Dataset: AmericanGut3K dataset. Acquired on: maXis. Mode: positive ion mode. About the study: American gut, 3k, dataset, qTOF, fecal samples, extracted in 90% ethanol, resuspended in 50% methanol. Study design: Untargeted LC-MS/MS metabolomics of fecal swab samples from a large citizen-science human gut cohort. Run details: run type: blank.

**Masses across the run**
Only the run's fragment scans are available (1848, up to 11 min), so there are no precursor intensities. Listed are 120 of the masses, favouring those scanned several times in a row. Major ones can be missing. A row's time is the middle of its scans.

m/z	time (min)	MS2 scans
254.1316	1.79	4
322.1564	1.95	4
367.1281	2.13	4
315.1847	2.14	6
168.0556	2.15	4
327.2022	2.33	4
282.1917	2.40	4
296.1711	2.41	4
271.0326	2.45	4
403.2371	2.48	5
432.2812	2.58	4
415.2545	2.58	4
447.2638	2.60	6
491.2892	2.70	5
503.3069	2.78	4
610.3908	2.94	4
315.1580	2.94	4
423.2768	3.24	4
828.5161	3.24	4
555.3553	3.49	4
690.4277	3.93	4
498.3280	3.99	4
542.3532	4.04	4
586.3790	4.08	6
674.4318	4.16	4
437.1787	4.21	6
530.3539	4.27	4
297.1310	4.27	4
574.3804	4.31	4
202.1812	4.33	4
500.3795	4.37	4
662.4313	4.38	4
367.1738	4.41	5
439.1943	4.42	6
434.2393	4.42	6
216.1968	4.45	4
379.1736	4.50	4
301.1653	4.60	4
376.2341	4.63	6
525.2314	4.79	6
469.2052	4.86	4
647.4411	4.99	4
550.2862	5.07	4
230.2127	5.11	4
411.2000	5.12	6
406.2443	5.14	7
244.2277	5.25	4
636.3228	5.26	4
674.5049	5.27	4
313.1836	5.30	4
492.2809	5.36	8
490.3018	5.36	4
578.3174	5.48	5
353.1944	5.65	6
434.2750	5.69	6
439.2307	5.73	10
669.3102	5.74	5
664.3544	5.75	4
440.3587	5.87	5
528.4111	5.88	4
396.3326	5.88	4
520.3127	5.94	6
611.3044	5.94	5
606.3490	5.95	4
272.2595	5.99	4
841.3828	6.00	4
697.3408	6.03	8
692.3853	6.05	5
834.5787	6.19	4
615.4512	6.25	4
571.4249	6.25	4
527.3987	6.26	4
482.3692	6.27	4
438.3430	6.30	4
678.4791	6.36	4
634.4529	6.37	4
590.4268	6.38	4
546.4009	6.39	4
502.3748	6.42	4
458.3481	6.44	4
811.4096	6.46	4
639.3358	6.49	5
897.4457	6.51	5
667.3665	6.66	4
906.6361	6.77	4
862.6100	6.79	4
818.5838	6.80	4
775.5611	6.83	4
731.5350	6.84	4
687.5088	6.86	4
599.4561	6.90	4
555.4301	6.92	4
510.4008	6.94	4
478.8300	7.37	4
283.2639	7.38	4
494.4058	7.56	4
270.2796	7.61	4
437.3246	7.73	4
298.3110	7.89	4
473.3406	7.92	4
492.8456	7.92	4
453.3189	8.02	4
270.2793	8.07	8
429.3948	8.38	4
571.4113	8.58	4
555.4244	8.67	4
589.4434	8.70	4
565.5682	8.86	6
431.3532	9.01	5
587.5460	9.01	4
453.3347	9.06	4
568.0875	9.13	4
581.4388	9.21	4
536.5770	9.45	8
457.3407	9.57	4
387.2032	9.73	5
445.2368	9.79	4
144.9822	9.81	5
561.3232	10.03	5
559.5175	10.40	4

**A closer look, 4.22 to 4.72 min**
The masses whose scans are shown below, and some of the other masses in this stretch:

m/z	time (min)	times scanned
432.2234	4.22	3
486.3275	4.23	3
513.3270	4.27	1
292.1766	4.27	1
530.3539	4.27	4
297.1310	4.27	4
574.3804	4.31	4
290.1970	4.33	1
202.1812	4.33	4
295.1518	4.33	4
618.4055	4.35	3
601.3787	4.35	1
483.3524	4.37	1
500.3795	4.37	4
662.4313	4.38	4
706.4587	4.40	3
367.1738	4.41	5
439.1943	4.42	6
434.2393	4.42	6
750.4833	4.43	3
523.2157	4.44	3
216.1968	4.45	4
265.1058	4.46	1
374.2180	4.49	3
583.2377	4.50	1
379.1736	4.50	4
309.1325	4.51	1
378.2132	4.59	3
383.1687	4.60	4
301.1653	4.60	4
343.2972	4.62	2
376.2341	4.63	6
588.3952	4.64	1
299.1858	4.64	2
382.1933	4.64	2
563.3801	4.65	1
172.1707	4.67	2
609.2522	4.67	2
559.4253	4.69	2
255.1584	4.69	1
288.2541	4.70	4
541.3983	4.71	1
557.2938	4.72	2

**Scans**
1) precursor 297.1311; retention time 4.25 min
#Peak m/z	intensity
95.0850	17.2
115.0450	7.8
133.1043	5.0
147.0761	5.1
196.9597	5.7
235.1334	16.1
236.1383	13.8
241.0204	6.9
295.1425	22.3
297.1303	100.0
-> Tentative composition C13H22NaO6+. A better scan would help confirm this.

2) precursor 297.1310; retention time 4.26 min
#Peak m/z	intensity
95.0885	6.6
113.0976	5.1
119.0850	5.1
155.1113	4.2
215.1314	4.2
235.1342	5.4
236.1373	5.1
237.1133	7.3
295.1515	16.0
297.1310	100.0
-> Tentative composition C13H22NaO6+. A better scan would help confirm this.

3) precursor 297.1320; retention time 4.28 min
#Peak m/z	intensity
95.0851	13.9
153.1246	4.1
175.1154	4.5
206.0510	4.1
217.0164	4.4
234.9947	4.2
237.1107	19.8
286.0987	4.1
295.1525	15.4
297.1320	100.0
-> Composition C13H22NaO6+; not identified further. A better scan would help confirm this.

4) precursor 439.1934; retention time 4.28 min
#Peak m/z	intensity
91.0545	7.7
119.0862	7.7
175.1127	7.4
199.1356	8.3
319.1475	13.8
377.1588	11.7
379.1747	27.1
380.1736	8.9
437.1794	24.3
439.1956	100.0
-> Tentative composition C20H32NaO9+.

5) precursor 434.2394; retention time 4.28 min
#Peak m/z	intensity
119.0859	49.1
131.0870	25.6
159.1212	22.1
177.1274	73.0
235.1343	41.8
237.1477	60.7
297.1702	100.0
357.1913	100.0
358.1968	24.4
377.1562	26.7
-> Tentative composition C20H36NO9+. A better scan would help confirm this.
Annotated peaks:
  357.1913 C18H29O7+ (loss of C2H7NO2)
  297.1702 C16H25O5+ (loss of C4H11NO4)
  237.1477 C14H21O3+ (loss of C6H15NO6)
  235.1343 C17H17N+•
  177.1274 C12H17O+
  119.0859 C9H11+

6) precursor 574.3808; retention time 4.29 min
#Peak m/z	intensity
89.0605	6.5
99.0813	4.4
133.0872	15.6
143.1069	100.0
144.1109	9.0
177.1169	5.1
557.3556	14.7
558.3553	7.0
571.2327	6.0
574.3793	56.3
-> [M+NH4]+ of C26H52O12; best candidate, uncertain: CCCCCC(=O)OCCOCCOCCOCCOCCOCCOCCOCCOCCOCCO. Likely class: Fatty Acyls.
Possible structures for C26H52O12 [M+NH4]+ (probability):
  CCCCCC(=O)OCCOCCOCCOCCOCCOCCOCCOCCOCCOCCO: 67%
  CCC(C)(C)C(=O)OCCOCCOCCOCCOCCOCCOCCOCCOCCOCCO: 4%
  none of these: 29%
Annotated peaks:
  574.3793 C26H56NO12+ precursor
  557.3556 C26H53O12+ (loss of NH3)
  143.1069 C8H15O2+
  99.0813 C6H11O+
  89.0605 C4H9O2+

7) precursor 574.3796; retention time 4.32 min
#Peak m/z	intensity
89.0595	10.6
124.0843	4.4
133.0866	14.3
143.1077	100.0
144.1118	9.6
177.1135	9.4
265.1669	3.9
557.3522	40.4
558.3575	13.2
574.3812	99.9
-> Composition C26H56NO12+; not identified further.

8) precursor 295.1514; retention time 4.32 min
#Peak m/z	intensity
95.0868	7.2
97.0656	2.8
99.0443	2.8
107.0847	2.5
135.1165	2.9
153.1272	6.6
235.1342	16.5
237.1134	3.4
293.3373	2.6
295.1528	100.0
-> Tentative composition C14H24NaO5+. A better scan would help confirm this.

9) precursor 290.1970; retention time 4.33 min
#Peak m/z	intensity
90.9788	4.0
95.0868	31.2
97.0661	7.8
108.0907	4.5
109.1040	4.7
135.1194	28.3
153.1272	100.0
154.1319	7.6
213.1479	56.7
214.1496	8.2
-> Tentative composition C14H28NO5+. A better scan would help confirm this.
Annotated peaks:
  213.1479 C12H21O3+ (loss of C2H7NO2)
  153.1272 C10H17O+ (loss of C4H11NO4)

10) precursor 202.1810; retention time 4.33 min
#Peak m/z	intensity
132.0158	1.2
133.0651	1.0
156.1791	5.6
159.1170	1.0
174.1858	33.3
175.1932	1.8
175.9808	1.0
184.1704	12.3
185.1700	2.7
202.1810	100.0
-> C11H24NO2+; most likely C11H23NO2 as [M+H]+. No structure assigned. A better scan would help confirm this.
Annotated peaks:
  202.1810 C11H24NO2+ precursor
  174.1858 C10H24NO+ (loss of CO)

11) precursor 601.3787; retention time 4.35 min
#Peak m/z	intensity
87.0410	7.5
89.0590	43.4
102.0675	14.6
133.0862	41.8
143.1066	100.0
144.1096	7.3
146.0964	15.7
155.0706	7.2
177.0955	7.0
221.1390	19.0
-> Tentative composition C28H57O13+.
Annotated peaks:
  221.1390 C10H21O5+
  155.0706 C8H11O3+
  143.1066 C8H15O2+
  89.0590 C4H9O2+

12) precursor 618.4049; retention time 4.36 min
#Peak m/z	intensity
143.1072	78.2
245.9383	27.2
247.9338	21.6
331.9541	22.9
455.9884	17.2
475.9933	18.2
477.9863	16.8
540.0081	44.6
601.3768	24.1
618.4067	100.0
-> Composition C28H60NO13+; not identified further. A better scan would help confirm this.

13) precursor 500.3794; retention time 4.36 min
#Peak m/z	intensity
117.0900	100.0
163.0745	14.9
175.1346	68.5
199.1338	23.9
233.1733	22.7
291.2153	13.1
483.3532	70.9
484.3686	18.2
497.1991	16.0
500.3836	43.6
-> Tentative composition C24H54NO9+. Likely class: Organooxygen compounds.
Annotated peaks:
  500.3836 C24H54NO9+ precursor
  483.3532 C24H51O9+ (loss of NH3)
  233.1733 C12H25O4+
  175.1346 C12H17N+•
  163.0745 C10H11O2+
  117.0900 C6H13O2+

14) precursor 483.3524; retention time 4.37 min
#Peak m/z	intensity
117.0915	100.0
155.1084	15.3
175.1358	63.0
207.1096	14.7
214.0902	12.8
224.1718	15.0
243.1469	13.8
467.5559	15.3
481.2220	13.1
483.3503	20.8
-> Composition C24H51O9+; not identified further. A better scan would help confirm this. Much of the strong signal is not assigned to this ion.

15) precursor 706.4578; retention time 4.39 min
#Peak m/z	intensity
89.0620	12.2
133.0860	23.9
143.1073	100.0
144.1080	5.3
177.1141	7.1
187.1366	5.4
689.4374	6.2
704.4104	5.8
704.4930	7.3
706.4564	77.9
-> Tentative composition C32H68NO15+.
Annotated peaks:
  706.4564 C32H68NO15+ precursor
  143.1073 C8H15O2+

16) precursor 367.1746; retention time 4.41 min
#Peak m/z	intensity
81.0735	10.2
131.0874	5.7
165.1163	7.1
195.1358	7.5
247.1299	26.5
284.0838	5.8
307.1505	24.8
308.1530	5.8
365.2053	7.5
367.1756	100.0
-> No annotation.

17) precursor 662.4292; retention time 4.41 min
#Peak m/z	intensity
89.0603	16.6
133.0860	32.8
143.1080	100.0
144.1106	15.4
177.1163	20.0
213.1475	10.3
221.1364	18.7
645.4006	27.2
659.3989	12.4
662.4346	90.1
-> Composition C30H64NO14+; not identified further. A better scan would help confirm this.

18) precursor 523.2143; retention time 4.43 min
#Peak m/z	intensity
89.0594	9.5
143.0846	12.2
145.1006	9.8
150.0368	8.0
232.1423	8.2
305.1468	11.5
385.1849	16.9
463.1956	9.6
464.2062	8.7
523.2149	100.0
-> Tentative composition C24H36NaO11+. A better scan would help confirm this.

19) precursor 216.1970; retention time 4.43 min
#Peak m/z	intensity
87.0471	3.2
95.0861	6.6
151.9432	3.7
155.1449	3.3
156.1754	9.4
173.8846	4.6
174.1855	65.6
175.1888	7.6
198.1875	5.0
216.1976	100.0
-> Mass differences fit C2H2O to 174.1855, C2H4O2 to 156.1754. Candidate ion formulas, none certain: C12H26NO2+, score 0.52. Assuming C12H26NO2+: peaks explained: 174.1855 C10H24NO+, 156.1754 C10H22N+, 95.0861 C7H11+.

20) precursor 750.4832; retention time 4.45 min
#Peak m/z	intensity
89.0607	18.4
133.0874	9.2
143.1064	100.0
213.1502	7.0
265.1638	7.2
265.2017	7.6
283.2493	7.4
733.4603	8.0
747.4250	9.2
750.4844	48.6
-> C34H72NO16+; most likely C34H68O16 as [M+NH4]+. No structure assigned. A better scan would help confirm this.
Possible structures for C34H68O16 [M+NH4]+ (probability):
  CCCCCC(=O)OCCOCCOCCOCCOCCOCCOCCOCCOCCOCCOCCOCCOCCOCCO (in silico): 16%
  none of these: 84%
Annotated peaks:
  750.4844 C34H72NO16+ precursor
  733.4603 C34H69O16+ (loss of NH3)
  265.2017 C13H29O5+
  265.1638 C12H25O6+
  143.1064 C8H15O2+

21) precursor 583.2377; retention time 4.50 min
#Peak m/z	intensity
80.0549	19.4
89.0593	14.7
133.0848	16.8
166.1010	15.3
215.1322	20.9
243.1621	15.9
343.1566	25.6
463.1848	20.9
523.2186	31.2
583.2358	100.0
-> Tentative composition C28H39O13+. A better scan would help confirm this.

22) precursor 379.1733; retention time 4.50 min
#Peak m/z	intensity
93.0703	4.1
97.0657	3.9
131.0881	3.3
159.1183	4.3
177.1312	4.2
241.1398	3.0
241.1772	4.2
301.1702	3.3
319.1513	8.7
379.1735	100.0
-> Tentative composition C18H28NaO7+. A better scan would help confirm this.

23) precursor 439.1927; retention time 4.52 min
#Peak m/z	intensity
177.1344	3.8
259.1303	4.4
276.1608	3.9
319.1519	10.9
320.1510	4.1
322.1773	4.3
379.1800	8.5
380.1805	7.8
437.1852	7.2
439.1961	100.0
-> Composition C20H32NaO9+; not identified further. A better scan would help confirm this.

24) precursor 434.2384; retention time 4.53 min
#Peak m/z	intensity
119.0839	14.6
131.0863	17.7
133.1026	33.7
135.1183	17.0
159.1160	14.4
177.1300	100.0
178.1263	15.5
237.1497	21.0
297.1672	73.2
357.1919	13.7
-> Tentative composition C20H36NO9+.

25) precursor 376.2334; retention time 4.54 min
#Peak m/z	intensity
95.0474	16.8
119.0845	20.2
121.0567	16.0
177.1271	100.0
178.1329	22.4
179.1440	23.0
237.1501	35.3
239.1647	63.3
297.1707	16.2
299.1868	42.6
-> Tentative composition C18H34NO7+. A better scan would help confirm this.

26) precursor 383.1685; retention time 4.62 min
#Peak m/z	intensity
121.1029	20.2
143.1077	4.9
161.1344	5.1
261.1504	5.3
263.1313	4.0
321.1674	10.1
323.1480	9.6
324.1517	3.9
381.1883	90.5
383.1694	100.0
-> Tentative composition C17H28NaO8+. A better scan would help confirm this.

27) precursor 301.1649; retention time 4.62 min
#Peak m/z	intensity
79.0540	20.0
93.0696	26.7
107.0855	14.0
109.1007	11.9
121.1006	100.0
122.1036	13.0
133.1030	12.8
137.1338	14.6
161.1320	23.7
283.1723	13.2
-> Composition C15H25O6+; not identified further. A better scan would help confirm this.
Annotated peaks:
  161.1320 C12H17+ (loss of C3H8O6)
  121.1006 C9H13+ (loss of C6H12O6)
  109.1007 C8H13+ (loss of C7H12O6)
  107.0855 C8H11+ (loss of C7H14O6)
  93.0696 C7H9+
  79.0540 C6H7+

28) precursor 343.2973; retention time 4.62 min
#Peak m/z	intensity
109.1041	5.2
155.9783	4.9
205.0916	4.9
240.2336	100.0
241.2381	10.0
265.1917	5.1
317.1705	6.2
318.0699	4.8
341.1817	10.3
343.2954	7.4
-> Composition C19H39N2O3+; not identified further. A better scan would help confirm this.

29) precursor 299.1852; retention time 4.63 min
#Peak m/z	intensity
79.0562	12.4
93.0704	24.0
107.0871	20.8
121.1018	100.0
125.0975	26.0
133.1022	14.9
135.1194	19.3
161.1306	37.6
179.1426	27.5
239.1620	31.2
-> Composition C16H27O5+; not identified further. A better scan would help confirm this.

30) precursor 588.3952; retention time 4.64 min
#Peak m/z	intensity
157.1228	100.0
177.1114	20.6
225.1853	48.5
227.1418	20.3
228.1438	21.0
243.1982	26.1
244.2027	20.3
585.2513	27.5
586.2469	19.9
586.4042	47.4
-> By mass alone: 157.1228 C9H17O2+.

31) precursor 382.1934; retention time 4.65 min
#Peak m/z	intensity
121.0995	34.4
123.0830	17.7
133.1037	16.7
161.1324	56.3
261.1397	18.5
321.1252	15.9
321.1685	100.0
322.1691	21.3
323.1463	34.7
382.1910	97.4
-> By mass alone: 161.1324 C12H17+.

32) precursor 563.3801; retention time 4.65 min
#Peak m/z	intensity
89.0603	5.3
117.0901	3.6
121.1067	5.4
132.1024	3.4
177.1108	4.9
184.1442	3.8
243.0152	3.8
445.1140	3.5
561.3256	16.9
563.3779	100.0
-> By mass alone: 132.1024 C6H14NO2+, 89.0603 C4H9O2+. Often a marker: 89.0603 (polyethylene glycol unit); isomers are possible.

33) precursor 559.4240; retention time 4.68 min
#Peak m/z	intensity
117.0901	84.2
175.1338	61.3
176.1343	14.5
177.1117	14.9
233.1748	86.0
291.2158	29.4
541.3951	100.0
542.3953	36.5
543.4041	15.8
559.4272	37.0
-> Mass differences fit NH3 to 542.3953.

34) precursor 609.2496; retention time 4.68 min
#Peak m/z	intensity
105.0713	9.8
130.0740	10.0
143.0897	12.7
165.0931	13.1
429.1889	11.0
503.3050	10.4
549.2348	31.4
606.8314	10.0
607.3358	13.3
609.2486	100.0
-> Tentative composition C28H42NaO13+. A better scan would help confirm this.

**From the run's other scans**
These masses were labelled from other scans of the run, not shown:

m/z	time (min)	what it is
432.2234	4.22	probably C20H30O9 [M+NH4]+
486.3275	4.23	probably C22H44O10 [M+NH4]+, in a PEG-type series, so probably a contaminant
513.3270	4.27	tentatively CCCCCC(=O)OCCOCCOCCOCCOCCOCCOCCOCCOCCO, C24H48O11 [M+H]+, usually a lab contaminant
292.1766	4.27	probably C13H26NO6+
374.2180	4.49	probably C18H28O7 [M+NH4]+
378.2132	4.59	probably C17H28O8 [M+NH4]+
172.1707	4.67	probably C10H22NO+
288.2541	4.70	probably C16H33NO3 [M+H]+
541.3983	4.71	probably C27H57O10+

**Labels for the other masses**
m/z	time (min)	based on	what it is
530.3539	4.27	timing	probably [M+NH4]+ of the molecule that gives 513.3270 (tentatively CCCCCC(=O)OCCOCCOCCOCCOCCOCCOCCOCCOCCO), usually a lab contaminant
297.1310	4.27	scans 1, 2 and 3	tentatively C13H22NaO6+
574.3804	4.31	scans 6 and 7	tentatively CCCCCC(=O)OCCOCCOCCOCCOCCOCCOCCOCCOCCOCCO, C26H52O12 [M+NH4]+, usually a lab contaminant
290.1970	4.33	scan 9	tentatively C14H28NO5+
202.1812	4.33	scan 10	probably C11H23NO2 [M+H]+
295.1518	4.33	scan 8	tentatively C14H24NaO5+
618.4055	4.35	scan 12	probably C28H60NO13+, in a PEG-type series, so probably a contaminant
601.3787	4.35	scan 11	tentatively C28H57O13+
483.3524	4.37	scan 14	probably C24H51O9+ (the spectrum may be mixed)
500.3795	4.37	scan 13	tentatively C24H54NO9+
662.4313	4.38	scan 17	probably C30H64NO14+, in a PEG-type series, so probably a contaminant
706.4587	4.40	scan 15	tentatively C32H68NO15+, in a PEG-type series, so probably a contaminant
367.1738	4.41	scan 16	unlabelled
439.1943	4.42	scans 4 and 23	tentatively C20H32NaO9+
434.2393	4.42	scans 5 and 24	tentatively C20H36NO9+
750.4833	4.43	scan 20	probably C34H68O16 [M+NH4]+, in a PEG-type series, so probably a contaminant
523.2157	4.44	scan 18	tentatively C24H36NaO11+
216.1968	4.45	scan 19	unlabelled
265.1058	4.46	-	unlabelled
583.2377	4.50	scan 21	tentatively C28H39O13+
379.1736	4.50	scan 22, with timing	probably [M+Na]+ of the molecule that gives 374.2180 (C18H28O7)
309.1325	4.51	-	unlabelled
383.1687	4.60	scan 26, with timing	probably [M+Na]+ of the molecule that gives 378.2132 (C17H28O8)
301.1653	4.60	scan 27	probably C15H25O6+
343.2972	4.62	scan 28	probably C19H39N2O3+
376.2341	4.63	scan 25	tentatively C18H34NO7+
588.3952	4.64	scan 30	unlabelled
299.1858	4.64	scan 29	probably C16H27O5+
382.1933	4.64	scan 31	unlabelled
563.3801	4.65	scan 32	unlabelled
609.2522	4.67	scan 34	tentatively C28H42NaO13+
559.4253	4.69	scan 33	unlabelled
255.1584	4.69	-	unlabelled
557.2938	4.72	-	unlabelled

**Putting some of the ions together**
- At 4.27 min, 2 masses probably come from one molecule, tentatively CCCCCC(=O)OCCOCCOCCOCCOCCOCCOCCOCCOCCO (C24H48O11), usually a lab contaminant: 513.3270 [M+H]+ and 530.3539 [M+NH4]+.
- At 4.49 min, 2 masses probably come from one molecule, C18H28O7: 374.2180 [M+NH4]+ and 379.1736 [M+Na]+.
- At 4.59 min, 2 masses probably come from one molecule, C17H28O8: 378.2132 [M+NH4]+ and 383.1687 [M+Na]+.